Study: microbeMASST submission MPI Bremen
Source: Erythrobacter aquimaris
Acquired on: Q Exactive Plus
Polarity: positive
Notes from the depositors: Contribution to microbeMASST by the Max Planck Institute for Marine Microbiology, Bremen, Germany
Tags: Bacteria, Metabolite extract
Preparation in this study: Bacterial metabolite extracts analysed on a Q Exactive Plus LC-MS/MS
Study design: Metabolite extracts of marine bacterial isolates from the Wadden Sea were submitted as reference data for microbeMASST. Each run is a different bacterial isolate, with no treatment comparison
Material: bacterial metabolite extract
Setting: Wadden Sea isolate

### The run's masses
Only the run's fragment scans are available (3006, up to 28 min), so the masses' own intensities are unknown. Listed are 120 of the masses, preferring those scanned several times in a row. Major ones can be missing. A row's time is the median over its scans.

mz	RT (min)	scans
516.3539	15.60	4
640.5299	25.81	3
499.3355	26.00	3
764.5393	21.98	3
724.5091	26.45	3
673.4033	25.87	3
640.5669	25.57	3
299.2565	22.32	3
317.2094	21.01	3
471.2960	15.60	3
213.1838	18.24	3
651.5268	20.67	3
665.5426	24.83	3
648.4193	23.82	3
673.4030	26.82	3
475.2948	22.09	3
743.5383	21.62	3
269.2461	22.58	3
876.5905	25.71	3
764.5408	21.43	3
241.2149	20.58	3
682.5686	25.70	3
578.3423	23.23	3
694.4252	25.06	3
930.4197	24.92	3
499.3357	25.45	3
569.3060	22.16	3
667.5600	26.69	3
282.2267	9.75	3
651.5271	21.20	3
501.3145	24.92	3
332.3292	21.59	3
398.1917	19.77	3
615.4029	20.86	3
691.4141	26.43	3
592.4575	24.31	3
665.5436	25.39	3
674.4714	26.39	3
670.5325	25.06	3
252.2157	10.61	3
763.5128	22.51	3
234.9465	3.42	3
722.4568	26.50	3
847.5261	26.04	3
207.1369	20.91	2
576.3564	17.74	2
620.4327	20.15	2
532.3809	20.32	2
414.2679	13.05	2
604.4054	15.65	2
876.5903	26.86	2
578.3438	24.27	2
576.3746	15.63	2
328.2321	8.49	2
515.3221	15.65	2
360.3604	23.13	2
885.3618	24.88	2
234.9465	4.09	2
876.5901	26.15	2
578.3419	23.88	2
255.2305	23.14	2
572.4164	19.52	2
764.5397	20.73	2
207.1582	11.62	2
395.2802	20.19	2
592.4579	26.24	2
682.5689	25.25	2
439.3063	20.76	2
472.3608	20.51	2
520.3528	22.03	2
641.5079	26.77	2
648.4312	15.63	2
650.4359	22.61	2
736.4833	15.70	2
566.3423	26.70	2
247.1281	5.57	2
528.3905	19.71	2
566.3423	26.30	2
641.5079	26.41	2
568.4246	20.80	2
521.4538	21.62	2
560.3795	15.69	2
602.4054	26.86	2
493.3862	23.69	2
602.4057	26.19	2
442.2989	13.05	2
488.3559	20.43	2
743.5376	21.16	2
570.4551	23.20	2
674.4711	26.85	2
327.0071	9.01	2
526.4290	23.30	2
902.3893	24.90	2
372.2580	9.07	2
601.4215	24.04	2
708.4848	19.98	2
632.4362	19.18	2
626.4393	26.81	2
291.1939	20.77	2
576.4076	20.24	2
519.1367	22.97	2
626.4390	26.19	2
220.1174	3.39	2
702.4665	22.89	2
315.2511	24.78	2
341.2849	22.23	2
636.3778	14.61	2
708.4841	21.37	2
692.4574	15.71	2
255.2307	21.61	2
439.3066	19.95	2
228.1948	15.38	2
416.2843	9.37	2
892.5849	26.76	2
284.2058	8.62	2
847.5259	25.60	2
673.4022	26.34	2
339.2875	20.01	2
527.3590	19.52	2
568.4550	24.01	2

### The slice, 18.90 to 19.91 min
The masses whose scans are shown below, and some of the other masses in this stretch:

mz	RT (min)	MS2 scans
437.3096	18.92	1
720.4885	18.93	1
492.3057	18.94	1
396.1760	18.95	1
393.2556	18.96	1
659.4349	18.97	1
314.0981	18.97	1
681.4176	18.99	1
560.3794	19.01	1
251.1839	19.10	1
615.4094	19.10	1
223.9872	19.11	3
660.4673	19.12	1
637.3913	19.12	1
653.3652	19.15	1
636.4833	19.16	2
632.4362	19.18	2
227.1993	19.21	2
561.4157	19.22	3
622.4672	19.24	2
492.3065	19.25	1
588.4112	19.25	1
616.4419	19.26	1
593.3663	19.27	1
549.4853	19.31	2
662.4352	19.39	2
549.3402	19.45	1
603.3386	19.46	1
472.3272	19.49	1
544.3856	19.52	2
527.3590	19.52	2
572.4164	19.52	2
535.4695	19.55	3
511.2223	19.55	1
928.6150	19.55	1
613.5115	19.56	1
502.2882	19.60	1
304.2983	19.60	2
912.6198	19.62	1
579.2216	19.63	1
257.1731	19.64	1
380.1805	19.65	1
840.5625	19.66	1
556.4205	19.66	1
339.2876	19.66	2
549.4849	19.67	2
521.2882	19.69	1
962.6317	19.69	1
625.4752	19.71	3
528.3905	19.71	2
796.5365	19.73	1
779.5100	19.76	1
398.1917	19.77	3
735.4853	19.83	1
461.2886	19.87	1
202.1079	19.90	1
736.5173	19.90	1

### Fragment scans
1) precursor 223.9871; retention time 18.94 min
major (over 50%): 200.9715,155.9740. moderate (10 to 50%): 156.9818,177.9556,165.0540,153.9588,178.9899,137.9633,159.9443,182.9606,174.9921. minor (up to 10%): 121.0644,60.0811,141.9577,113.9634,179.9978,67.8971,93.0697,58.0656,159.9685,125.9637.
Likely inorganic or metal-containing ion.

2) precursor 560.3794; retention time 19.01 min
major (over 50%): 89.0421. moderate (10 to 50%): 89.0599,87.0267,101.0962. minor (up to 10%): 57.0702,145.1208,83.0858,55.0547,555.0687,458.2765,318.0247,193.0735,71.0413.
Best ion formula, uncertain: C26H58NO9S+.
Peaks: 101.0962 = C6H13O+ | 89.0599 = C4H9O2+ | 89.0421 = C4H9S+ | 87.0267 = C4H7S+ | 83.0858 = C6H11+ | 57.0702 = C4H9+ | 55.0547 = C4H7+
Structure candidates for C26H54O9S [M+NH4]+, most likely first: 0.15 CCCCOCCOCCOCCOCCOCCSCCOCCOCCOCCOCCCC (in silico) | 0.85 not listed

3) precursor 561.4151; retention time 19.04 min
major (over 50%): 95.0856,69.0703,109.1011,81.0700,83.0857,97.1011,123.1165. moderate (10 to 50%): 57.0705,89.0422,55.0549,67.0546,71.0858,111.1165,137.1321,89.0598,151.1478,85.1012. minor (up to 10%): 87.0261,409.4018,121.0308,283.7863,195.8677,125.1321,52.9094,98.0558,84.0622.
Best ion formula, uncertain: C31H61O6S+. This ion alone may not settle the call.
Peaks: 409.4018 = C27H53O2+ | 151.1478 = C11H19+ | 137.1321 = C10H17+ | 125.1321 = C9H17+ | 123.1165 = C9H15+ | 121.0308 = C4H9O2S+ | 111.1165 = C8H15+ | 109.1011 = C8H13+ | 97.1011 = C7H13+ | 95.0856 = C7H11+ | 89.0422 = C4H9S+ | 87.0261 = C4H7S+ | 85.1012 = C6H13+ | 83.0857 = C6H11+ | 81.0700 = C6H9+ | 71.0858 = C5H11+ | 69.0703 = C5H9+ | 67.0546 = C5H7+ | 57.0705 = C4H9+ | 55.0549 = C4H7+

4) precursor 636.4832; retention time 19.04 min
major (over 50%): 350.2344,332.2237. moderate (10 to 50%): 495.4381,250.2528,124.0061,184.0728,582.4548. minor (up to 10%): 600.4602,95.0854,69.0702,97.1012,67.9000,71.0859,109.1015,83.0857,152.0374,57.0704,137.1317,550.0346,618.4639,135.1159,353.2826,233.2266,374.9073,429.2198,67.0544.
Best ion formula, uncertain: C34H70NO7S+.
Peaks: 582.4548 = C34H64NO4S+ (3 H2O lost) | 495.4381 = C31H59O4+ | 350.2344 = C17H36NO4S+ | 332.2237 = C17H34NO3S+ | 250.2528 = C17H32N+ | 152.0374 = C4H10NO3S+ | 137.1317 = C10H17+ | 124.0061 = C2H6NO3S+ | 109.1015 = C8H13+ | 97.1012 = C7H13+ | 95.0854 = C7H11+ | 83.0857 = C6H11+ | 71.0859 = C5H11+ | 69.0702 = C5H9+ | 57.0704 = C4H9+

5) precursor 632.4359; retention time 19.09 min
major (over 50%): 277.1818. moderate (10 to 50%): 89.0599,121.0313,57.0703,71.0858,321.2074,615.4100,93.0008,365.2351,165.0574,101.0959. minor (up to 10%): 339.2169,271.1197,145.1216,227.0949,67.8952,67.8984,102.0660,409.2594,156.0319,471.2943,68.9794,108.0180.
Best ion formula, uncertain: C30H66NO10S+.
Peaks: 615.4100 = C30H63O10S+ (NH3 lost) | 339.2169 = C19H31O5+ | 321.2074 = C16H33O4S+ | 227.0949 = C8H19O5S+ | 165.0574 = C6H13O3S+ | 156.0319 = C3H10NO4S+ | 145.1216 = C8H17O2+ | 121.0313 = C4H9O2S+ | 101.0959 = C6H13O+ | 93.0008 = C2H5O2S+ | 89.0599 = C4H9O2+ | 71.0858 = C5H11+ | 57.0703 = C4H9+

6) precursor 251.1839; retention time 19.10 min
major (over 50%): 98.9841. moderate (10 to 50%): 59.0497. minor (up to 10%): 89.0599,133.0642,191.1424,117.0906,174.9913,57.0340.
Ion formula C12H27O5+; adduct and structure open. Much of the strong signal is not assigned to this ion.

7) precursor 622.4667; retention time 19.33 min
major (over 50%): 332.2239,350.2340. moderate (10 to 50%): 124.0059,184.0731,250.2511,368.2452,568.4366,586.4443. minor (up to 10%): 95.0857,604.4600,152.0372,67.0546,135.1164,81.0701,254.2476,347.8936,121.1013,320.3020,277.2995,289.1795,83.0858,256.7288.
Precursor loses 3 H2O to 568.4366. Fragments with one fitting formula: 95.0857 C7H11+. No formula scored well. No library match.

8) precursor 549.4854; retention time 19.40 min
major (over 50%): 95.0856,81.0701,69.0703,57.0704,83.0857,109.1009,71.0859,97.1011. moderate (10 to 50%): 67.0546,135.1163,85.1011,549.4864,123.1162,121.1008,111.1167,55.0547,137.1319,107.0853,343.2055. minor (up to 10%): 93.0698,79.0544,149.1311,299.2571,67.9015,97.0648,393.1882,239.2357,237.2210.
Ion formula C35H65O4+; adduct and structure open. Likely class: Glycerolipids.
Peaks: 549.4864 = precursor | 299.2571 = C18H35O3+ | 239.2357 = C16H31O+ | 237.2210 = C16H29O+ | 137.1319 = C10H17+ | 135.1163 = C10H15+ | 123.1162 = C9H15+ | 121.1008 = C9H13+ | 111.1167 = C8H15+ | 109.1009 = C8H13+ | 107.0853 = C8H11+ | 97.1011 = C7H13+ | 97.0648 = C6H9O+ | 95.0856 = C7H11+ | 93.0698 = C7H9+ | 85.1011 = C6H13+ | 83.0857 = C6H11+ | 81.0701 = C6H9+ | 79.0544 = C6H7+ | 71.0859 = C5H11+ | 69.0703 = C5H9+ | 67.0546 = C5H7+ | 57.0704 = C4H9+ | 55.0547 = C4H7+

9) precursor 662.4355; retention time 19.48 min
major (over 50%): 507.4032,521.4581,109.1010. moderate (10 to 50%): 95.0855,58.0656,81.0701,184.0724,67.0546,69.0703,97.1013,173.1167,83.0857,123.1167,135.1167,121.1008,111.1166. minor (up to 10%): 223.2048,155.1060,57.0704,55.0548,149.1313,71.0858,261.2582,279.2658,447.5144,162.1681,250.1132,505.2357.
Ion C34H65NO9P+, likely [M+H]+ of C34H64NO9P; structure open. Likely class: Glycerophospholipids.
Peaks: 507.4032 = C31H55O5+ | 223.2048 = C15H27O+ | 184.0724 = C5H15NO4P+ | 173.1167 = C9H17O3+ | 155.1060 = C9H15O2+ | 149.1313 = C11H17+ | 135.1167 = C10H15+ | 123.1167 = C9H15+ | 121.1008 = C9H13+ | 111.1166 = C8H15+ | 109.1010 = C8H13+ | 97.1013 = C7H13+ | 95.0855 = C7H11+ | 83.0857 = C6H11+ | 81.0701 = C6H9+ | 71.0858 = C5H11+ | 69.0703 = C5H9+ | 67.0546 = C5H7+ | 58.0656 = C3H8N+ | 57.0704 = C4H9+ | 55.0548 = C4H7+

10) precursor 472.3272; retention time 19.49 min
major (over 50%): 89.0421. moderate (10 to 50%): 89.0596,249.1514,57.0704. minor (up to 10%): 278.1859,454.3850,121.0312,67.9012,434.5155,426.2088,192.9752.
Fragments with one fitting formula: 89.0596 C4H9O2+, 57.0704 C4H9+. Often a marker: 89.0596 (polyethylene glycol unit); isomers are possible. No formula scored well. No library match.

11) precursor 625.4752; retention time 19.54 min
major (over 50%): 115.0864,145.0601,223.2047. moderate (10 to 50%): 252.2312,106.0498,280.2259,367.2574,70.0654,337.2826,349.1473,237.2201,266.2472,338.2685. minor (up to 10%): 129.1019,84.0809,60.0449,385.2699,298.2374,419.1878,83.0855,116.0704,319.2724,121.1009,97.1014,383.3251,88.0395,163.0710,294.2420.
Ion C35H65N2O7+, likely [M+H]+ of C35H64N2O7; structure open. Likely class: Carboxylic acids and derivatives.
Peaks: 385.2699 = C20H37N2O5+ | 383.3251 = C22H43N2O3+ | 367.2574 = C20H35N2O4+ | 338.2685 = C20H36NO3+ | 319.2724 = C20H35N2O+ | 298.2374 = C17H32NO3+ | 294.2420 = C18H32NO2+ | 280.2259 = C17H30NO2+ | 266.2472 = C17H32NO+ | 252.2312 = C16H30NO+ | 237.2201 = C16H29O+ | 223.2047 = C15H27O+ | 163.0710 = C5H11N2O4+ | 145.0601 = C5H9N2O3+ | 129.1019 = C6H13N2O+ | 121.1009 = C9H13+ | 116.0704 = C5H10NO2+ | 115.0864 = C5H11N2O+ | 106.0498 = C3H8NO3+ | 97.1014 = C7H13+ | 88.0395 = C3H6NO2+ | 84.0809 = C5H10N+ | 83.0855 = C6H11+ | 70.0654 = C4H8N+ | 60.0449 = C2H6NO+
Structure candidates for C35H64N2O7 [M+H]+, most likely first: 0.18 CCCCCC=CCCCCCCCC(=O)OC(CCCCCCC)CCCCCCC(=O)NCC(=O)NC(CO)C(=O)O | 0.09 CC(C)CCCCCCCC=CCCC(=O)OC(CCCCCCCCCC(C)C)CC(=O)NCC(=O)NC(CO)C(=O)O (in silico) | 0.73 not listed

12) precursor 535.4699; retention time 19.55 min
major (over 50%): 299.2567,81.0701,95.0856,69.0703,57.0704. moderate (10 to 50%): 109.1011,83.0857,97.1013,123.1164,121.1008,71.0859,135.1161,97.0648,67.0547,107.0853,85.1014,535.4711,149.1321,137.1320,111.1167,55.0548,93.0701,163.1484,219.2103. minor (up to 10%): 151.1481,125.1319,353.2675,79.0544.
Ion formula C34H63O4+; adduct and structure open. Likely class: Glycerolipids.
Peaks: 535.4711 = precursor | 353.2675 = C21H37O4+ | 299.2567 = C18H35O3+ | 219.2103 = C16H27+ | 163.1484 = C12H19+ | 151.1481 = C11H19+ | 149.1321 = C11H17+ | 137.1320 = C10H17+ | 135.1161 = C10H15+ | 125.1319 = C9H17+ | 123.1164 = C9H15+ | 121.1008 = C9H13+ | 111.1167 = C8H15+ | 109.1011 = C8H13+ | 107.0853 = C8H11+ | 97.1013 = C7H13+ | 97.0648 = C6H9O+ | 95.0856 = C7H11+ | 93.0701 = C7H9+ | 85.1014 = C6H13+ | 83.0857 = C6H11+ | 81.0701 = C6H9+ | 79.0544 = C6H7+ | 71.0859 = C5H11+ | 69.0703 = C5H9+ | 67.0547 = C5H7+ | 57.0704 = C4H9+ | 55.0548 = C4H7+

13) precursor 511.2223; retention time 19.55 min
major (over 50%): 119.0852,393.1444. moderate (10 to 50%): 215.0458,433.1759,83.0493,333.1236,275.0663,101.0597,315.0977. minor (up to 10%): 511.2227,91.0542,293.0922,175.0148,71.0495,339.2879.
Best ion formula, uncertain: C29H36O6P+.
Peaks: 511.2227 = precursor | 433.1759 = C23H30O6P+ (C6H6 lost) | 393.1444 = C20H26O6P+ | 333.1236 = C18H22O4P+ | 315.0977 = C14H20O6P+ | 293.0922 = C15H18O4P+ | 275.0663 = C11H16O6P+ | 215.0458 = C9H12O4P+ | 175.0148 = C6H8O4P+ | 119.0852 = C9H11+ | 101.0597 = C5H9O2+ | 91.0542 = C7H7+ | 83.0493 = C5H7O+ | 71.0495 = C4H7O+
Structure candidates for C29H35O6P [M+H]+, most likely first: 0.10 CC(C)(c1ccccc1)c1ccc(OP2(=O)OCC(CO)(CO)CO2)c(C(C)(C)c2ccccc2)c1 (in silico) | 0.90 not listed

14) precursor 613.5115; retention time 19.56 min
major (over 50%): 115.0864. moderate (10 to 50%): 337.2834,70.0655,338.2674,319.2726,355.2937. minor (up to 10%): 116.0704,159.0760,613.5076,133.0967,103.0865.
Ion C35H69N2O6+, likely [M+H]+ of C35H68N2O6; structure open. Likely class: Carboxylic acids and derivatives.
Peaks: 613.5076 = precursor | 355.2937 = C20H39N2O3+ | 338.2674 = C20H36NO3+ | 337.2834 = C20H37N2O2+ | 319.2726 = C20H35N2O+ | 116.0704 = C5H10NO2+ | 115.0864 = C5H11N2O+ | 70.0655 = C4H8N+
Structure candidates for C35H68N2O6 [M+H]+, most likely first: 0.13 CC(C)CCCCCCCCCC(O)CC(=O)OC(CCCCCCCCCC(C)C)CC(=O)NC(CCCN)C(=O)O (in silico) | 0.87 not listed

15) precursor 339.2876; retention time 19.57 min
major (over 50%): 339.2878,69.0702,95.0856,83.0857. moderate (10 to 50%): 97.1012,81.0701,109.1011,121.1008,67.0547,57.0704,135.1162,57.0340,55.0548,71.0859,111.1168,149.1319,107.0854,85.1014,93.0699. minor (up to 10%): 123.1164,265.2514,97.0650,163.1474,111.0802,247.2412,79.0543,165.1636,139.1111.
Ion formula C21H39O3+; adduct and structure open. Likely class: Glycerolipids.
Peaks: 339.2878 = precursor | 265.2514 = C18H33O+ (C3H6O2 lost) | 247.2412 = C18H31+ (C3H8O3 lost) | 165.1636 = C12H21+ | 163.1474 = C12H19+ | 149.1319 = C11H17+ | 139.1111 = C9H15O+ | 135.1162 = C10H15+ | 123.1164 = C9H15+ | 121.1008 = C9H13+ | 111.1168 = C8H15+ | 111.0802 = C7H11O+ | 109.1011 = C8H13+ | 107.0854 = C8H11+ | 97.1012 = C7H13+ | 97.0650 = C6H9O+ | 95.0856 = C7H11+ | 93.0699 = C7H9+ | 85.1014 = C6H13+ | 83.0857 = C6H11+ | 81.0701 = C6H9+ | 79.0543 = C6H7+ | 71.0859 = C5H11+ | 69.0702 = C5H9+ | 67.0547 = C5H7+ | 57.0704 = C4H9+ | 57.0340 = C3H5O+ | 55.0548 = C4H7+

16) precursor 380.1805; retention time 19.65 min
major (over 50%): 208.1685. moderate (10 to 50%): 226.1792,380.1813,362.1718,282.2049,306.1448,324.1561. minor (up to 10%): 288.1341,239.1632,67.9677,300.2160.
Precursor loses H2O to 362.1718, H3PO4 to 282.2049. Candidate ion formulas, none certain: C16H31NO7P+, score 0.38. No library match.

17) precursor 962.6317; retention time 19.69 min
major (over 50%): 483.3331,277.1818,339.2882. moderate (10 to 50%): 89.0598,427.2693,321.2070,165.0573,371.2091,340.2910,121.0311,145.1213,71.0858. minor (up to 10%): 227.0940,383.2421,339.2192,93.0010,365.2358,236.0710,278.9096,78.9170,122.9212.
Fragments with one fitting formula: 89.0598 C4H9O2+, 71.0858 C5H11+. Often a marker: 89.0598 (polyethylene glycol unit); isomers are possible. No formula scored well. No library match.

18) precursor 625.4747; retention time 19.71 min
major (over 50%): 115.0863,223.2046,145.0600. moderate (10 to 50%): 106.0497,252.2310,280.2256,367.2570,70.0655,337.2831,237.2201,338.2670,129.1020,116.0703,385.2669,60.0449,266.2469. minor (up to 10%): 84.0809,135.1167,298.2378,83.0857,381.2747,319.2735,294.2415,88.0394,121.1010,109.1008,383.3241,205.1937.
Ion C35H65N2O7+, likely [M+H]+ of C35H64N2O7; structure open. Likely class: Carboxylic acids and derivatives.
Peaks: 381.2747 = C21H37N2O4+ | 367.2570 = C20H35N2O4+ | 338.2670 = C20H36NO3+ | 337.2831 = C20H37N2O2+ | 319.2735 = C20H35N2O+ | 298.2378 = C17H32NO3+ | 294.2415 = C18H32NO2+ | 280.2256 = C17H30NO2+ | 266.2469 = C17H32NO+ | 252.2310 = C16H30NO+ | 237.2201 = C16H29O+ | 223.2046 = C15H27O+ | 205.1937 = C15H25+ | 145.0600 = C5H9N2O3+ | 135.1167 = C10H15+ | 129.1020 = C6H13N2O+ | 121.1010 = C9H13+ | 116.0703 = C5H10NO2+ | 115.0863 = C5H11N2O+ | 109.1008 = C8H13+ | 106.0497 = C3H8NO3+ | 88.0394 = C3H6NO2+ | 84.0809 = C5H10N+ | 83.0857 = C6H11+ | 70.0655 = C4H8N+ | 60.0449 = C2H6NO+
Structure candidates for C35H64N2O7 [M+H]+, most likely first: 0.18 CCCCCC=CCCCCCCCC(=O)OC(CCCCCCC)CCCCCCC(=O)NCC(=O)NC(CO)C(=O)O | 0.09 CC(C)CCCCCCCC=CCCC(=O)OC(CCCCCCCCCC(C)C)CC(=O)NCC(=O)NC(CO)C(=O)O (in silico) | 0.73 not listed

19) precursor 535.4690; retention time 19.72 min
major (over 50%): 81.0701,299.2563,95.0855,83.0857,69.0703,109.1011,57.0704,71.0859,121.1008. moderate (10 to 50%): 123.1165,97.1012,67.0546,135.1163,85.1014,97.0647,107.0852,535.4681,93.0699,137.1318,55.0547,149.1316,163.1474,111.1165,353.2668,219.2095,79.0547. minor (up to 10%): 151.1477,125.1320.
Ion formula C34H63O4+; adduct and structure open. Likely class: Glycerolipids.
Peaks: 535.4681 = precursor | 353.2668 = C21H37O4+ | 299.2563 = C18H35O3+ | 219.2095 = C16H27+ | 163.1474 = C12H19+ | 151.1477 = C11H19+ | 149.1316 = C11H17+ | 137.1318 = C10H17+ | 135.1163 = C10H15+ | 125.1320 = C9H17+ | 123.1165 = C9H15+ | 121.1008 = C9H13+ | 111.1165 = C8H15+ | 109.1011 = C8H13+ | 107.0852 = C8H11+ | 97.1012 = C7H13+ | 97.0647 = C6H9O+ | 95.0855 = C7H11+ | 93.0699 = C7H9+ | 85.1014 = C6H13+ | 83.0857 = C6H11+ | 81.0701 = C6H9+ | 79.0547 = C6H7+ | 71.0859 = C5H11+ | 69.0703 = C5H9+ | 67.0546 = C5H7+ | 57.0704 = C4H9+ | 55.0547 = C4H7+

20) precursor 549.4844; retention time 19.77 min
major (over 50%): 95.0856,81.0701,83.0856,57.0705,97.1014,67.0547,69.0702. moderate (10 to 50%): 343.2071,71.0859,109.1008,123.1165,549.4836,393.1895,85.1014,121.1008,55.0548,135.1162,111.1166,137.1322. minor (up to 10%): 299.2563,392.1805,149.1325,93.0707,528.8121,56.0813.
Ion C35H65O4+, likely [M+H-H2O]+ of C35H66O5; structure open. Likely class: Glycerolipids.
Peaks: 549.4836 = precursor | 299.2563 = C18H35O3+ | 149.1325 = C11H17+ | 137.1322 = C10H17+ | 135.1162 = C10H15+ | 123.1165 = C9H15+ | 121.1008 = C9H13+ | 111.1166 = C8H15+ | 109.1008 = C8H13+ | 97.1014 = C7H13+ | 95.0856 = C7H11+ | 85.1014 = C6H13+ | 83.0856 = C6H11+ | 81.0701 = C6H9+ | 71.0859 = C5H11+ | 69.0702 = C5H9+ | 67.0547 = C5H7+ | 57.0705 = C4H9+ | 55.0548 = C4H7+

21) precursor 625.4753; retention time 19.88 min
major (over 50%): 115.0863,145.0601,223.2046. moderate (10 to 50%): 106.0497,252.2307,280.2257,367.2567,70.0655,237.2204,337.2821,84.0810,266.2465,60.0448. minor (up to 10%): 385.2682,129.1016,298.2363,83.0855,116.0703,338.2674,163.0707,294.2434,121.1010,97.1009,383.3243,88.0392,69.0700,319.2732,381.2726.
Ion C35H65N2O7+, likely [M+H]+ of C35H64N2O7; structure open. Likely class: Carboxylic acids and derivatives.
Peaks: 385.2682 = C20H37N2O5+ | 381.2726 = C21H37N2O4+ | 338.2674 = C20H36NO3+ | 319.2732 = C20H35N2O+ | 298.2363 = C17H32NO3+ | 294.2434 = C18H32NO2+ | 280.2257 = C17H30NO2+ | 266.2465 = C17H32NO+ | 252.2307 = C16H30NO+ | 237.2204 = C16H29O+ | 223.2046 = C15H27O+ | 163.0707 = C5H11N2O4+ | 145.0601 = C5H9N2O3+ | 129.1016 = C6H13N2O+ | 121.1010 = C9H13+ | 116.0703 = C5H10NO2+ | 115.0863 = C5H11N2O+ | 106.0497 = C3H8NO3+ | 97.1009 = C7H13+ | 88.0392 = C3H6NO2+ | 84.0810 = C5H10N+ | 83.0855 = C6H11+ | 70.0655 = C4H8N+ | 69.0700 = C5H9+ | 60.0448 = C2H6NO+
Structure candidates for C35H64N2O7 [M+H]+, most likely first: 0.18 CCCCCC=CCCCCCCCC(=O)OC(CCCCCCC)CCCCCCC(=O)NCC(=O)NC(CO)C(=O)O | 0.09 CC(C)CCCCCCCC=CCCC(=O)OC(CCCCCCCCCC(C)C)CC(=O)NCC(=O)NC(CO)C(=O)O (in silico) | 0.73 not listed

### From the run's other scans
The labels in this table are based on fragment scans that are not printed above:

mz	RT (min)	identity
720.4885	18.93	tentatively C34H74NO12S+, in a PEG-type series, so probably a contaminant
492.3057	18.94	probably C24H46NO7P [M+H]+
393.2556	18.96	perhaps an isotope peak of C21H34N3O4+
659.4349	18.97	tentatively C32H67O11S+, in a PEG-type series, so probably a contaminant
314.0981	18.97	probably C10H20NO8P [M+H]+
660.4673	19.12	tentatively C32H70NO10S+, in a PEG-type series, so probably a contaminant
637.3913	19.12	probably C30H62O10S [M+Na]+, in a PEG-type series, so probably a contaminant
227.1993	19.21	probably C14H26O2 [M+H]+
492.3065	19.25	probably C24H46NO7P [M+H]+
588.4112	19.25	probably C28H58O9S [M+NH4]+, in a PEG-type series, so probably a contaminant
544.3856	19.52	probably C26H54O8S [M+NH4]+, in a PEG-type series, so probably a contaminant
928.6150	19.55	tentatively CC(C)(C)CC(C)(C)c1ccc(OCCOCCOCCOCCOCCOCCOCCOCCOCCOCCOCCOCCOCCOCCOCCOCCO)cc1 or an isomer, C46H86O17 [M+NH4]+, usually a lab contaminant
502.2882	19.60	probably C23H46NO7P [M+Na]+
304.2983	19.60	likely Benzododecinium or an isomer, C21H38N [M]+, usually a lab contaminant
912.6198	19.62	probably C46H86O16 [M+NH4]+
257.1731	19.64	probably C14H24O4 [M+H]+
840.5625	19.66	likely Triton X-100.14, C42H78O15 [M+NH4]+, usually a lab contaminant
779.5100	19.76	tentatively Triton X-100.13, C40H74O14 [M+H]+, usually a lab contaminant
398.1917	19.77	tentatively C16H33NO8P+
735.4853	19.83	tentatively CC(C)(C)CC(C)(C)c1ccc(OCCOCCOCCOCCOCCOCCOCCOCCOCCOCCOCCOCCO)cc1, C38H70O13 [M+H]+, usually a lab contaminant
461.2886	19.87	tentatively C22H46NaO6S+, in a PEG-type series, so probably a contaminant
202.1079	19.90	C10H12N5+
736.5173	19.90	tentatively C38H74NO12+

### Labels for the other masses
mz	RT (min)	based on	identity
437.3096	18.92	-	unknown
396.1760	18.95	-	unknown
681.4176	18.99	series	probably an ethoxylated polymer, one of a series with steps of C2H4O
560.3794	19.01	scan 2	tentatively C26H58NO9S+
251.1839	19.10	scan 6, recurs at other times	probably C12H27O5+ (the spectrum may be mixed) (perhaps background, or a peak's tail)
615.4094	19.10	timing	probably [M+H]+ of the molecule that gives 637.3913 (C30H62O10S), in a PEG-type series, so probably a contaminant
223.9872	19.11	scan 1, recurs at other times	probably an inorganic or metal-containing ion (perhaps background, or a peak's tail)
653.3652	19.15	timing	probably [M+K]+ of the molecule that gives 637.3913 (C30H62O10S), in a PEG-type series, so probably a contaminant
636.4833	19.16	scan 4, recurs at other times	tentatively C34H70NO7S+ (perhaps background, or a peak's tail)
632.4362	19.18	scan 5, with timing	probably [M+NH4]+ of the molecule that gives 637.3913 (C30H62O10S), in a PEG-type series, so probably a contaminant
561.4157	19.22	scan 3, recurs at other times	tentatively C31H61O6S+ (perhaps background, or a peak's tail)
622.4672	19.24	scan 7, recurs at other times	unknown (perhaps background, or a peak's tail)
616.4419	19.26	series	probably an ethoxylated polymer, one of a series with steps of C2H4O
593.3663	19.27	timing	probably [M+Na]+ of the molecule that gives 588.4112 (C28H58O9S), in a PEG-type series, so probably a contaminant
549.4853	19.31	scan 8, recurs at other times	C35H65O4+ (perhaps background, or a peak's tail)
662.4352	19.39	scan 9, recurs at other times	probably C34H64NO9P [M+H]+ (perhaps background, or a peak's tail)
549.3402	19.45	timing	probably [M+Na]+ of the molecule that gives 544.3856 (C26H54O8S), in a PEG-type series, so probably a contaminant
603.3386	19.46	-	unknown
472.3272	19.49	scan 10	unknown
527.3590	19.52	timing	probably [M+H]+ of the molecule that gives 544.3856 (C26H54O8S), in a PEG-type series, so probably a contaminant
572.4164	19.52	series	probably an ethoxylated polymer, one of a series with steps of C2H4O
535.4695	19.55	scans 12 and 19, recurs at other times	C34H63O4+ (perhaps background, or a peak's tail)
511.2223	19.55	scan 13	tentatively C29H36O6P+
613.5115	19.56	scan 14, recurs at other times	probably C35H68N2O6 [M+H]+ (perhaps background, or a peak's tail)
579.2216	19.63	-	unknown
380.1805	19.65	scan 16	unknown
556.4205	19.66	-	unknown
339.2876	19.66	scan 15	C21H39O3+
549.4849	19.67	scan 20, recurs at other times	probably C35H66O5 [M+H-H2O]+ (perhaps background, or a peak's tail)
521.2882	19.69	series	probably an ethoxylated polymer, one of a series with steps of C2H4O
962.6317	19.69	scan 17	unknown
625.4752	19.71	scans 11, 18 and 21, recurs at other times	probably C35H64N2O7 [M+H]+ (perhaps background, or a peak's tail)
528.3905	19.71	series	probably an ethoxylated polymer, one of a series with steps of C2H4O
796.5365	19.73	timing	probably [M+NH4]+ of the molecule that gives 779.5100 (tentatively Triton X-100.13), usually a lab contaminant

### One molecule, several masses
- At 19.12 min, 4 masses probably come from one molecule, C30H62O10S, in a PEG-type series, so probably a contaminant: 637.3913 [M+Na]+, 615.4094 [M+H]+, 632.4362 [M+NH4]+ and 653.3652 [M+K]+.
- At 19.25 min, 2 masses probably come from one molecule, C28H58O9S, in a PEG-type series, so probably a contaminant: 588.4112 [M+NH4]+ and 593.3663 [M+Na]+.
- At 19.52 min, 3 masses probably come from one molecule, C26H54O8S, in a PEG-type series, so probably a contaminant: 544.3856 [M+NH4]+, 527.3590 [M+H]+ and 549.3402 [M+Na]+.
- At 19.76 min, 2 masses probably come from one molecule, tentatively Triton X-100.13 (C40H74O14), usually a lab contaminant: 779.5100 [M+H]+ and 796.5365 [M+NH4]+.